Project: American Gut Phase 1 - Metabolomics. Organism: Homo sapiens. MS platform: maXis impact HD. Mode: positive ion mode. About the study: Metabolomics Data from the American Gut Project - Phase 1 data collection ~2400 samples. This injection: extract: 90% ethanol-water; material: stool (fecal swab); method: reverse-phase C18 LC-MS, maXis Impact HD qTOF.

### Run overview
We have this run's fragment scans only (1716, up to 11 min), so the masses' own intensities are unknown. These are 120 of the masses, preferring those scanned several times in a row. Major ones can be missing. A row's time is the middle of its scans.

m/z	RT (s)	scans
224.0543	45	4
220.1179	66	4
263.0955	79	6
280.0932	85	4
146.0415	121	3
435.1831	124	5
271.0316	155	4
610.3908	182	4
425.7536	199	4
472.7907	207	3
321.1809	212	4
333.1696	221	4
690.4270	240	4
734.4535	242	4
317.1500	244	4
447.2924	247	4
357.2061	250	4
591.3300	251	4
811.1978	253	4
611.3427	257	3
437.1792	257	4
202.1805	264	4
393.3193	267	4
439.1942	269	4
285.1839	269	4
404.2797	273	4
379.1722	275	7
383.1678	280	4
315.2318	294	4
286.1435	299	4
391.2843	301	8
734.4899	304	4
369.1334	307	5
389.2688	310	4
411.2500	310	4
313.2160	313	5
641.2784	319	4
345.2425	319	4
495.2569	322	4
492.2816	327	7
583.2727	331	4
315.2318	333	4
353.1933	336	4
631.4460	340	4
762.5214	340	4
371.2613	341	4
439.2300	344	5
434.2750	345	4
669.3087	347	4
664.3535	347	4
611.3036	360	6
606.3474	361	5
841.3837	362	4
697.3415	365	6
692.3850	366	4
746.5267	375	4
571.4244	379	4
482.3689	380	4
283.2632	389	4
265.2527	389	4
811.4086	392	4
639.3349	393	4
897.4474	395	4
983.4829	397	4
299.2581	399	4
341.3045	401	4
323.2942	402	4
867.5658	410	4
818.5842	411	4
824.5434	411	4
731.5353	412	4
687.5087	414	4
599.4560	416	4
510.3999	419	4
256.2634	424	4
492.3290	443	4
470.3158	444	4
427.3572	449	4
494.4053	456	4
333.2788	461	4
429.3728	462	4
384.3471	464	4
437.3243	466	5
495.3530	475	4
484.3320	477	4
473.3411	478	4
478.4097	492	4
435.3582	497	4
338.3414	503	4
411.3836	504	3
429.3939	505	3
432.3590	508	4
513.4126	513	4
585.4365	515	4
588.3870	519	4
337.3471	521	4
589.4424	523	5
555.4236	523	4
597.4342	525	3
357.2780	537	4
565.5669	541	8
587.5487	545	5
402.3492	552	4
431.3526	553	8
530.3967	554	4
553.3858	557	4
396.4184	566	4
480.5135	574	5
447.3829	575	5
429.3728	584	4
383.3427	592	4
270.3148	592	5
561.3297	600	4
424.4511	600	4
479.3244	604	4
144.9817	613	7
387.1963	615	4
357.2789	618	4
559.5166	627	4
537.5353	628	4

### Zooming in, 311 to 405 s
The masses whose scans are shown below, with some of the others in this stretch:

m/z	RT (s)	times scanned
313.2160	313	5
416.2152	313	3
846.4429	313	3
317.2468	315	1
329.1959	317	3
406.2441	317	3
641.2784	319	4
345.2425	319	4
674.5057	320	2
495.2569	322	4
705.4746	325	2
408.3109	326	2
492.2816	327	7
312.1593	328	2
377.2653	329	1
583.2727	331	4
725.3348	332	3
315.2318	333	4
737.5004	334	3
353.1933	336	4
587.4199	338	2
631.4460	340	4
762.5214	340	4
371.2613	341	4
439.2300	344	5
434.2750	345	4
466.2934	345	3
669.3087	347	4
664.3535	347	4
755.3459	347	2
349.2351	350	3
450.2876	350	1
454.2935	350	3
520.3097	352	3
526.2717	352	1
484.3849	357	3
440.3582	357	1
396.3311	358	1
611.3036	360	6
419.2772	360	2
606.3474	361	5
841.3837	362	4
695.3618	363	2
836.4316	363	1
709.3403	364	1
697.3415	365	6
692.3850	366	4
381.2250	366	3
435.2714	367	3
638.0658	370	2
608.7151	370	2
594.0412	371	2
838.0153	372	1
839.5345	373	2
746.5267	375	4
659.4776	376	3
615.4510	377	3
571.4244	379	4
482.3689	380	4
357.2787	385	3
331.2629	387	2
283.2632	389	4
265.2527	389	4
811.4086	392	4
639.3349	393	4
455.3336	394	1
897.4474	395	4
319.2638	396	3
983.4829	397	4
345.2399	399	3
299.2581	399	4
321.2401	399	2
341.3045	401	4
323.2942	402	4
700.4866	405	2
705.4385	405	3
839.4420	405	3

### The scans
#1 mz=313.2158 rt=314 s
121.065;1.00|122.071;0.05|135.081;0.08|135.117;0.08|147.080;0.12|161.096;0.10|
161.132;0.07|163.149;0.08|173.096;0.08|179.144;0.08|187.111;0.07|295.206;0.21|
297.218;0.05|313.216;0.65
Likely formula C21H28O2 ([M+H]+, ion C21H29O2+). (p = 0.91).
Annotated peaks:
- 121.065 = C8H9O+
- 135.081 = C9H11O+
- 135.117 = C10H15+
- 147.080 = C10H11O+
- 161.096 = C11H13O+
- 161.132 = C12H17+
- 163.149 = C12H19+
- 173.096 = C12H13O+
- 179.144 = C12H19O+
- 187.111 = C13H15O+
- 295.206 = C21H27O+
- 313.216 = precursor
Candidates for C21H28O2 [M+H]+, with the chance of each:
- 0.48 Delta(1)-progesterone, CC(=O)C1CCC2C3CCC4=CC(=O)C=CC4(C)C3CCC12C
- 0.05 CCCC12CCC3C(CCC4=CC(=O)C=CC43C)C1CCC2=O
- 0.05 18-hydroxypregna-1,4,20-trien-3-one, C=CC1CCC2C3CCC4=CC(=O)C=CC4(C)C3CCC12CO
- 0.42 none of these

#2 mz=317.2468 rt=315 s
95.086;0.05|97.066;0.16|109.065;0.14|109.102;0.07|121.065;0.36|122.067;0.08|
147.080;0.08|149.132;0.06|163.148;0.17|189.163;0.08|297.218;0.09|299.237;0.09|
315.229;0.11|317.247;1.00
The ion is C21H33O2+. (p = 0.99).
Annotated peaks:
- 95.086 = C7H11+
- 97.066 = C6H9O+
- 109.065 = C7H9O+
- 109.102 = C8H13+
- 121.065 = C8H9O+
- 147.080 = C10H11O+
- 149.132 = C11H17+
- 163.148 = C12H19+
- 189.163 = C14H21+
- 299.237 = C21H31O+
- 317.247 = precursor
Candidates for C21H32O2 [M+H]+, with the chance of each:
- 0.08 CCC1(O)CCC2C3CCC4CC(=O)C=CC4(C)C3CCC21C
- 0.06 20-hydroxypregn-4-en-3-one, CC(O)C1CCC2C3CCC4=CC(=O)CCC4(C)C3CCC12C
- 0.05 Calusterone, CC1CC2=CC(=O)CCC2(C)C2CCC3(C)C(CCC3(C)O)C12
- 0.81 none of these

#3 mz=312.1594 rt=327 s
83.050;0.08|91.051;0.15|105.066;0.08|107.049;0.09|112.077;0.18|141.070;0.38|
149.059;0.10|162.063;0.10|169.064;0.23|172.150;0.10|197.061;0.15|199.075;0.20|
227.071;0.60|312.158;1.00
The ion is C19H22NO3+. (p = 1.00). Class: Benzodioxoles.
Annotated peaks:
- 107.049 = C7H7O+
- 141.070 = C11H9+
- 149.059 = C9H9O2+
- 169.064 = C12H9O+
- 197.061 = C13H9O2+
- 199.075 = C13H11O2+
- 227.071 = C14H11O3+
- 312.158 = precursor

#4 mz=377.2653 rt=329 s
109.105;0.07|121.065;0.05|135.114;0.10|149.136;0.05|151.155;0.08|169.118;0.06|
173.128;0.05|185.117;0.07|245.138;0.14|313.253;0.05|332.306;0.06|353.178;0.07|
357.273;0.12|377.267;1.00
Low-mass fragments fit 121.065 C8H9O+.

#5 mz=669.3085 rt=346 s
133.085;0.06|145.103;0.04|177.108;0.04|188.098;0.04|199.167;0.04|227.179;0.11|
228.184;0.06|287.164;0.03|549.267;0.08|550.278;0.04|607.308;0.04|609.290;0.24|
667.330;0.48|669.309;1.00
Ion formula probably C31H50NaO14+. (p = 0.71).
Annotated peaks:
- 133.085 = C6H13O3+
- 227.179 = C17H23+
- 287.164 = C18H23O3+
- 607.308 = C30H48NaO11+
- 669.309 = precursor

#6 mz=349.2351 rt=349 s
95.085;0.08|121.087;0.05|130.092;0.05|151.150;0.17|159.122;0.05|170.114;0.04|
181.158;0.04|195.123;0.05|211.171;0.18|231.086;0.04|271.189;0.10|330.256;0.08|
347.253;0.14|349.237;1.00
Ion formula probably C21H33O4+. A better scan would help confirm this.

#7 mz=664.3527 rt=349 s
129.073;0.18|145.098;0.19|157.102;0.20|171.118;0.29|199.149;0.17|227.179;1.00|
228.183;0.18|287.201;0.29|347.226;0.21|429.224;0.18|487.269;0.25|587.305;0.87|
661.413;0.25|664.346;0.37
Ion formula probably C31H54NO14+. This ion alone may not settle the call. (p = 0.77).
Annotated peaks:
- 199.149 = C15H19+
- 227.179 = C17H23+
- 287.201 = C19H27O2+
- 487.269 = C28H39O7+
- 587.305 = C29H47O12+
- 664.346 = precursor

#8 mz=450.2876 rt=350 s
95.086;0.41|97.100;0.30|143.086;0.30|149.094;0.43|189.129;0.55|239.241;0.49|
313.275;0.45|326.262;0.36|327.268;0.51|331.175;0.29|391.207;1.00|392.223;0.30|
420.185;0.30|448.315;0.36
Low-mass fragments fit 143.086 C11H11+, 97.100 C7H13+, 95.086 C7H11+.

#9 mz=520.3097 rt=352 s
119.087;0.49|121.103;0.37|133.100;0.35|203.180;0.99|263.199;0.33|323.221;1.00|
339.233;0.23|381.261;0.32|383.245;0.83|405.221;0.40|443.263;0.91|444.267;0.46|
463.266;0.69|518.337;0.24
The ion is C25H46NO10+. A better scan would help confirm this. (p = 0.93).
Annotated peaks:
- 203.180 = C15H23+
- 263.199 = C17H27O2+
- 323.221 = C19H31O4+
- 339.233 = C23H31O2+
- 381.261 = C22H37O5+
- 383.245 = C24H33NO3+•
- 443.263 = C23H39O8+

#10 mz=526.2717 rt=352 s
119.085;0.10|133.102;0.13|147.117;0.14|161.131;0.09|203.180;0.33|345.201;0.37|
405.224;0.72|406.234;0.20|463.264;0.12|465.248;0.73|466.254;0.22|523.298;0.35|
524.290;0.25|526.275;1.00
Low-mass fragments fit 147.117 C11H15+, 119.085 C9H11+.

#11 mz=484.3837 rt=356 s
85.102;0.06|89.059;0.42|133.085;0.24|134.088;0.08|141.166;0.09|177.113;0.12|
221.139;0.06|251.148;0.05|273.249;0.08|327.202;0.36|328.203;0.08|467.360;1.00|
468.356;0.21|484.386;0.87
[M+NH4]+ of C24H50O8; a weak lead is CCCCCCCCCCOCCOCCOCCOCCOCCOCCOCCO or something close to it. (p = 0.56).
Annotated peaks:
- 89.059 = C4H9O2+
- 133.085 = C6H13O3+
- 177.113 = C11H15NO+•
- 221.139 = C10H21O5+
- 251.148 = C11H23O6+
- 327.202 = C14H31O8+
- 467.360 = C24H51O8+
- 484.386 = precursor

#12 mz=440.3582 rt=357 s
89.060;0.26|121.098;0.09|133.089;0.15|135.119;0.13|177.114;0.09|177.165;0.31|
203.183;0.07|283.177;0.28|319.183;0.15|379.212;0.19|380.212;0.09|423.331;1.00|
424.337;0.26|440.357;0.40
Likely formula C22H46O7 ([M+NH4]+, ion C22H50NO7+). A better scan would help confirm this. (p = 0.70).
Annotated peaks:
- 89.060 = C4H9O2+
- 423.331 = C22H47O7+
- 440.357 = precursor
Candidates for C22H46O7 [M+NH4]+, with the chance of each:
- 0.27 CCCCCCCCCCOCCOCCOCCOCCOCCOCCO
- 0.05 CCCCCCC(CCC)OCCOCCOCCOCCOCCOCCO
- 0.68 none of these

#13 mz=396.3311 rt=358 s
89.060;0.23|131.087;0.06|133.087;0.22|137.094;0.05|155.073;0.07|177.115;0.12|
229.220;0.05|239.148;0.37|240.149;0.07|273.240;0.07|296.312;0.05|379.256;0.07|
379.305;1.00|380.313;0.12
[M+NH4]+ of C20H42O6; a weak lead is 2-[2-[2-[2-(2-decoxyethoxy)ethoxy]ethoxy]ethoxy]ethanol, CCCCCCCCCCOCCOCCOCCOCCOCCO or something close to it. (p = 0.51). Class: Organooxygen compounds. A better scan would help confirm this.
Annotated peaks:
- 89.060 = C4H9O2+
- 239.148 = C10H23O6+
- 379.305 = C20H43O6+

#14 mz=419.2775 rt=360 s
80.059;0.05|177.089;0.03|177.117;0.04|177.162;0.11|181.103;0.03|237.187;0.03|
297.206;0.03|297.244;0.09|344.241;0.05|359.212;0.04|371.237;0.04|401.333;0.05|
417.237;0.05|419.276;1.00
Ion formula probably C25H39O5+. A better scan would help confirm this.

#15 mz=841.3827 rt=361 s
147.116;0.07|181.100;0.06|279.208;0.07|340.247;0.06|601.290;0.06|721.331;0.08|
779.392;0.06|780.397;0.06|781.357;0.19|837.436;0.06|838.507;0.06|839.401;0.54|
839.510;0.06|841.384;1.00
Ion formula probably C39H62NaO18+. This ion alone may not settle the call.

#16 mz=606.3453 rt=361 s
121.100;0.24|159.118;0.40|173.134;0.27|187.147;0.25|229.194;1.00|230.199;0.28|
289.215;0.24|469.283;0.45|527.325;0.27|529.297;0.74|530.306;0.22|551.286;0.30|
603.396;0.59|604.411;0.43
Ion formula probably C29H52NO12+. A better scan would help confirm this. (p = 0.81).
Annotated peaks:
- 121.100 = C9H13+
- 187.147 = C14H19+
- 229.194 = C17H25+
- 289.215 = C19H29O2+
- 469.283 = C28H39NO5+•
- 529.297 = C27H45O10+
- 530.306 = C27H46O10+•

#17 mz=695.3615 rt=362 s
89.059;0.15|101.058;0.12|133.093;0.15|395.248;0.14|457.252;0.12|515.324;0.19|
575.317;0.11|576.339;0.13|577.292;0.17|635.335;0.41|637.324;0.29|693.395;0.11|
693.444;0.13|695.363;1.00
Ion formula probably C36H55O13+. A better scan would help confirm this.

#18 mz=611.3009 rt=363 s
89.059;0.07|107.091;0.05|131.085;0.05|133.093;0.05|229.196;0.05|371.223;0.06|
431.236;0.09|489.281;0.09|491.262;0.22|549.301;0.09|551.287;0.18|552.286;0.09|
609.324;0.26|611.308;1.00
Mass differences fit C6H12O6 to 431.236. Low-mass fragments fit 131.085 C10H11+, 89.059 C4H9O2+. Often a marker: 89.059 (polyethylene glycol unit); isomers are possible.

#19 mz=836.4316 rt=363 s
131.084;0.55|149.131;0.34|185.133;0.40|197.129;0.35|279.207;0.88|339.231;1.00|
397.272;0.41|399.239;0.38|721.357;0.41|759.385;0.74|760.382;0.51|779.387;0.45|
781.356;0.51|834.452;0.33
Ion formula probably C39H66NO18+. A better scan would help confirm this.

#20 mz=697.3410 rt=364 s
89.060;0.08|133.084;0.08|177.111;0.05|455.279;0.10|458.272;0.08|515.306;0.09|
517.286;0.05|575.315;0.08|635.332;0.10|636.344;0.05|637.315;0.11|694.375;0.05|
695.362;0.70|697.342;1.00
Ion formula probably C33H54NaO14+. A better scan would help confirm this.

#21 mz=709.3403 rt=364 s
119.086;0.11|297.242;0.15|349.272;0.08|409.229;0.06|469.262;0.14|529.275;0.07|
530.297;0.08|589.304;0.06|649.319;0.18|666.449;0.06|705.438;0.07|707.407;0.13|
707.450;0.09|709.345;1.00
Mass differences fit C2H4O2 to 649.319, C6H12O6 to 529.275. Low-mass fragments fit 119.086 C9H11+.

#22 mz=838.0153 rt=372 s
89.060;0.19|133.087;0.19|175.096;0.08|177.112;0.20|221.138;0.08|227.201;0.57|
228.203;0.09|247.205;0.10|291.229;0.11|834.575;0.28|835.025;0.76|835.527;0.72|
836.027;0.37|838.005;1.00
Low-mass fragments fit 89.060 C4H9O2+. Often a marker: 89.060 (polyethylene glycol unit); isomers are possible.

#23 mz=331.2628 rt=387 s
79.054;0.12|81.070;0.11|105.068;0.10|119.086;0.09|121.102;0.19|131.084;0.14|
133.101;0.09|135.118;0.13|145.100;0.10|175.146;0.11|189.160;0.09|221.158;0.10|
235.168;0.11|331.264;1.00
The ion is C22H35O2+.

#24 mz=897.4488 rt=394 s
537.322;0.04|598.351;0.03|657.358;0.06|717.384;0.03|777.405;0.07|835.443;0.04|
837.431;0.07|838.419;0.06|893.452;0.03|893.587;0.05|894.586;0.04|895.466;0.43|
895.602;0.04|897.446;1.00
Ion formula probably C43H70NaO18+. A better scan would help confirm this.

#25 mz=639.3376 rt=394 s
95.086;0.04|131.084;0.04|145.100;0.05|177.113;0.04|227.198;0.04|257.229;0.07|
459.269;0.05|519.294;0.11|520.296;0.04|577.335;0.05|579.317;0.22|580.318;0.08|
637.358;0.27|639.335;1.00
Ion formula probably C31H52NaO12+. A better scan would help confirm this. (p = 0.80).
Annotated peaks:
- 95.086 = C7H11+
- 131.084 = C10H11+
- 145.100 = C11H13+
- 177.113 = C8H17O4+
- 459.269 = C25H40NaO6+
- 577.335 = C30H50NaO9+
- 579.317 = C31H47O10+
- 639.335 = precursor

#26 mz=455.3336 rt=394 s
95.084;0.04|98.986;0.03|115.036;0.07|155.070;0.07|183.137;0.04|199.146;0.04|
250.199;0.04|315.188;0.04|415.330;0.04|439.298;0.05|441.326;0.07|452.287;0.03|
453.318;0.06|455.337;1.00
Ion formula probably C24H48NaO6+.

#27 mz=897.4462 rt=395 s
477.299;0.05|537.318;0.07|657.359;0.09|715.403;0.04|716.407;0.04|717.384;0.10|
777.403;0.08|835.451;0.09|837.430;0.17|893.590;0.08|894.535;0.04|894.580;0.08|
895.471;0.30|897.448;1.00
Ion formula probably C43H70NaO18+. A better scan would help confirm this. (p = 0.78).
Annotated peaks:
- 537.318 = C31H46NaO6+
- 657.359 = C35H54NaO10+
- 837.430 = C43H65O16+
- 897.448 = precursor

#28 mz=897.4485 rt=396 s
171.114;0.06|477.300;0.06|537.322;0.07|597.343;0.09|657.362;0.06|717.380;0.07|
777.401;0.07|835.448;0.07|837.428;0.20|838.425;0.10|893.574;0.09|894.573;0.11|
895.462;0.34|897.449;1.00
Ion formula probably C43H70NaO18+. A better scan would help confirm this. (p = 0.78).
Annotated peaks:
- 537.322 = C24H50NaO11+
- 597.343 = C26H54NaO13+
- 717.380 = C37H58NaO12+
- 835.448 = C42H68NaO15+
- 837.428 = C43H65O16+
- 838.425 = C41H67NaO16+•
- 897.449 = precursor

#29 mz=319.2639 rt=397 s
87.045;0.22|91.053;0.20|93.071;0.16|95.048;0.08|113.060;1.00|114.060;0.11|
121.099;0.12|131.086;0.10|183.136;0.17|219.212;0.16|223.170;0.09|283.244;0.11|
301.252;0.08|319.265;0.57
Formula candidates: C21H35O2+ 0.93. Top candidate: [M+H]+ of C21H34O2. If C21H35O2+: peaks explained: 301.252 C21H33O+, 223.170 C14H23O2+, 131.086 C10H11+, 113.060 C6H9O2+, 93.071 C7H9+, 91.053 C7H7+, 87.045 C4H7O2+.

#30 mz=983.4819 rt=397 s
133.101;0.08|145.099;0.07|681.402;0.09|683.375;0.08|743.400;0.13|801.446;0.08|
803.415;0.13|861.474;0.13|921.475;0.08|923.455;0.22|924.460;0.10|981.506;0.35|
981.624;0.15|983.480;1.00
Ion formula probably C47H76NaO20+. (p = 0.62).
Annotated peaks:
- 133.101 = C10H13+
- 683.375 = C37H56NaO10+
- 803.415 = C41H64NaO14+
- 921.475 = C46H74NaO17+
- 923.455 = C45H72NaO18+
- 983.480 = precursor

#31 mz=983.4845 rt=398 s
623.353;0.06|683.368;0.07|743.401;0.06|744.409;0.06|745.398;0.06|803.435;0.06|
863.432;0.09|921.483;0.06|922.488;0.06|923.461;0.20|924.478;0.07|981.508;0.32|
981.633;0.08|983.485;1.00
Ion formula probably C47H76NaO20+. A better scan would help confirm this. (p = 0.82).
Annotated peaks:
- 623.353 = C35H52NaO8+
- 683.368 = C28H59O18+
- 921.483 = C46H74NaO17+
- 922.488 = C46H75NaO17+•
- 983.485 = precursor

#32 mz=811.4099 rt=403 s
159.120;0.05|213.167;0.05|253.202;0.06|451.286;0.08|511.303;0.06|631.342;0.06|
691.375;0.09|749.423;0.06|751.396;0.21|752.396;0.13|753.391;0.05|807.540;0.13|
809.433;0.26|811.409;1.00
Ion formula probably C41H63O16+. A better scan would help confirm this.

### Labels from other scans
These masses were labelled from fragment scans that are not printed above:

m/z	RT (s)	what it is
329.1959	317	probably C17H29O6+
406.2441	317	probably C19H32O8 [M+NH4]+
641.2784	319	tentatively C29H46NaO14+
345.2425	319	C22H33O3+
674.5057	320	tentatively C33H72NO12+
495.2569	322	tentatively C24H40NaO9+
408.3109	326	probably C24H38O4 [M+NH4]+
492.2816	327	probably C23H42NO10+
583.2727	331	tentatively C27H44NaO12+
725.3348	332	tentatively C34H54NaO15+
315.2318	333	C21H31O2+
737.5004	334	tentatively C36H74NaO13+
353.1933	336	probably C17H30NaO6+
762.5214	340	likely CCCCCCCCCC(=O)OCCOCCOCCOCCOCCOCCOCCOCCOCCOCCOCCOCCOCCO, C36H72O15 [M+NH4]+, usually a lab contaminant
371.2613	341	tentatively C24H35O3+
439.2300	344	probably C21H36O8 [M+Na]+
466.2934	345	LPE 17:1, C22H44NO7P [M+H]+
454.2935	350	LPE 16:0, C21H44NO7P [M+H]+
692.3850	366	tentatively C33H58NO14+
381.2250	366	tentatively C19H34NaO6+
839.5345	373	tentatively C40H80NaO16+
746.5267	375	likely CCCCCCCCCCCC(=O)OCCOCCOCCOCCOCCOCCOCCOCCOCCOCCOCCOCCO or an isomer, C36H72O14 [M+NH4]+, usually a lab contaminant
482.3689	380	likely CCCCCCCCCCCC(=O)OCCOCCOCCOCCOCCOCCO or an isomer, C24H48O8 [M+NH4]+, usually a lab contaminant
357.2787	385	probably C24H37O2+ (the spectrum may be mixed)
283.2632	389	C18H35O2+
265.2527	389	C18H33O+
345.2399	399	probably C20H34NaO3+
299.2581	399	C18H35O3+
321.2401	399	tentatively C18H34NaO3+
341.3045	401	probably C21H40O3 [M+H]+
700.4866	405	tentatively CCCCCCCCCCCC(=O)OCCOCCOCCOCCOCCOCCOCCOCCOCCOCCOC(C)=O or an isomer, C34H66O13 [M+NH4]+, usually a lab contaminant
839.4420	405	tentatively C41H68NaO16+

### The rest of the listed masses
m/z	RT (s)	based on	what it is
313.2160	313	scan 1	probably C21H28O2 [M+H]+
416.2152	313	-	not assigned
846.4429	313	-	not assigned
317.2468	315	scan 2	C21H33O2+
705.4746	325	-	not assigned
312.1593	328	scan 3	C19H22NO3+
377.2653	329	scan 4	not assigned
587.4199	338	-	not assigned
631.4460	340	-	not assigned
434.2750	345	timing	probably [M+NH4]+ of the molecule that gives 439.2300 (C21H36O8)
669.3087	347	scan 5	tentatively C31H50NaO14+
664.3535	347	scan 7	tentatively C31H54NO14+
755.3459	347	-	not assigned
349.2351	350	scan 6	tentatively C21H33O4+
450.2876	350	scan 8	not assigned
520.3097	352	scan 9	probably C25H46NO10+
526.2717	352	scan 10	not assigned
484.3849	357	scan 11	tentatively CCCCCCCCCCOCCOCCOCCOCCOCCOCCOCCO or an isomer, C24H50O8 [M+NH4]+, usually a lab contaminant
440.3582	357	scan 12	probably C22H46O7 [M+NH4]+
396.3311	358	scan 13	tentatively 2-[2-[2-[2-(2-decoxyethoxy)ethoxy]ethoxy]ethoxy]ethanol or an isomer, C20H42O6 [M+NH4]+, usually a lab contaminant
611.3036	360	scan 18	not assigned
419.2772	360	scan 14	tentatively C25H39O5+
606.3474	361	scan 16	tentatively C29H52NO12+
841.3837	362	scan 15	tentatively C39H62NaO18+
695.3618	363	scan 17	tentatively C36H55O13+
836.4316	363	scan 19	tentatively C39H66NO18+
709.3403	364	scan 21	not assigned
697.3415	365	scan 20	tentatively C33H54NaO14+
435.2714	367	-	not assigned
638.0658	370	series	likely an ethoxylated polymer, one of a series 44.026 Da apart in neutral mass
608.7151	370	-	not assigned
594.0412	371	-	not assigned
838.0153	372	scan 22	not assigned
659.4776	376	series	likely an ethoxylated polymer, one of a series 44.026 Da apart in neutral mass
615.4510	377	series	likely an ethoxylated polymer, one of a series 44.026 Da apart in neutral mass
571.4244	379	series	likely an ethoxylated polymer, one of a series 44.026 Da apart in neutral mass
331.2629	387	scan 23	probably C22H35O2+
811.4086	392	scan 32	tentatively C41H63O16+
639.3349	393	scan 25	tentatively C31H52NaO12+
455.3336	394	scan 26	tentatively C24H48NaO6+
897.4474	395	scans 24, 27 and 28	tentatively C43H70NaO18+
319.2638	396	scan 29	not assigned
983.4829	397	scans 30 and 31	tentatively C47H76NaO20+
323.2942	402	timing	probably [M+H-H2O]+ of the molecule that gives 341.3045 (C21H40O3)
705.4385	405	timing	probably [M+Na]+ of the molecule that gives 700.4866 (C34H66O13), usually a lab contaminant

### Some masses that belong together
- At 344 s, 2 masses probably come from one molecule, C21H36O8: 439.2300 [M+Na]+ and 434.2750 [M+NH4]+.
- At 401 s, 2 masses probably come from one molecule, C21H40O3: 341.3045 [M+H]+ and 323.2942 [M+H-H2O]+.
- At 405 s, 2 masses probably come from one molecule, tentatively CCCCCCCCCCCC(=O)OCCOCCOCCOCCOCCOCCOCCOCCOCCOCCOC(C)=O or an isomer (C34H66O13), usually a lab contaminant: 700.4866 [M+NH4]+ and 705.4385 [M+Na]+.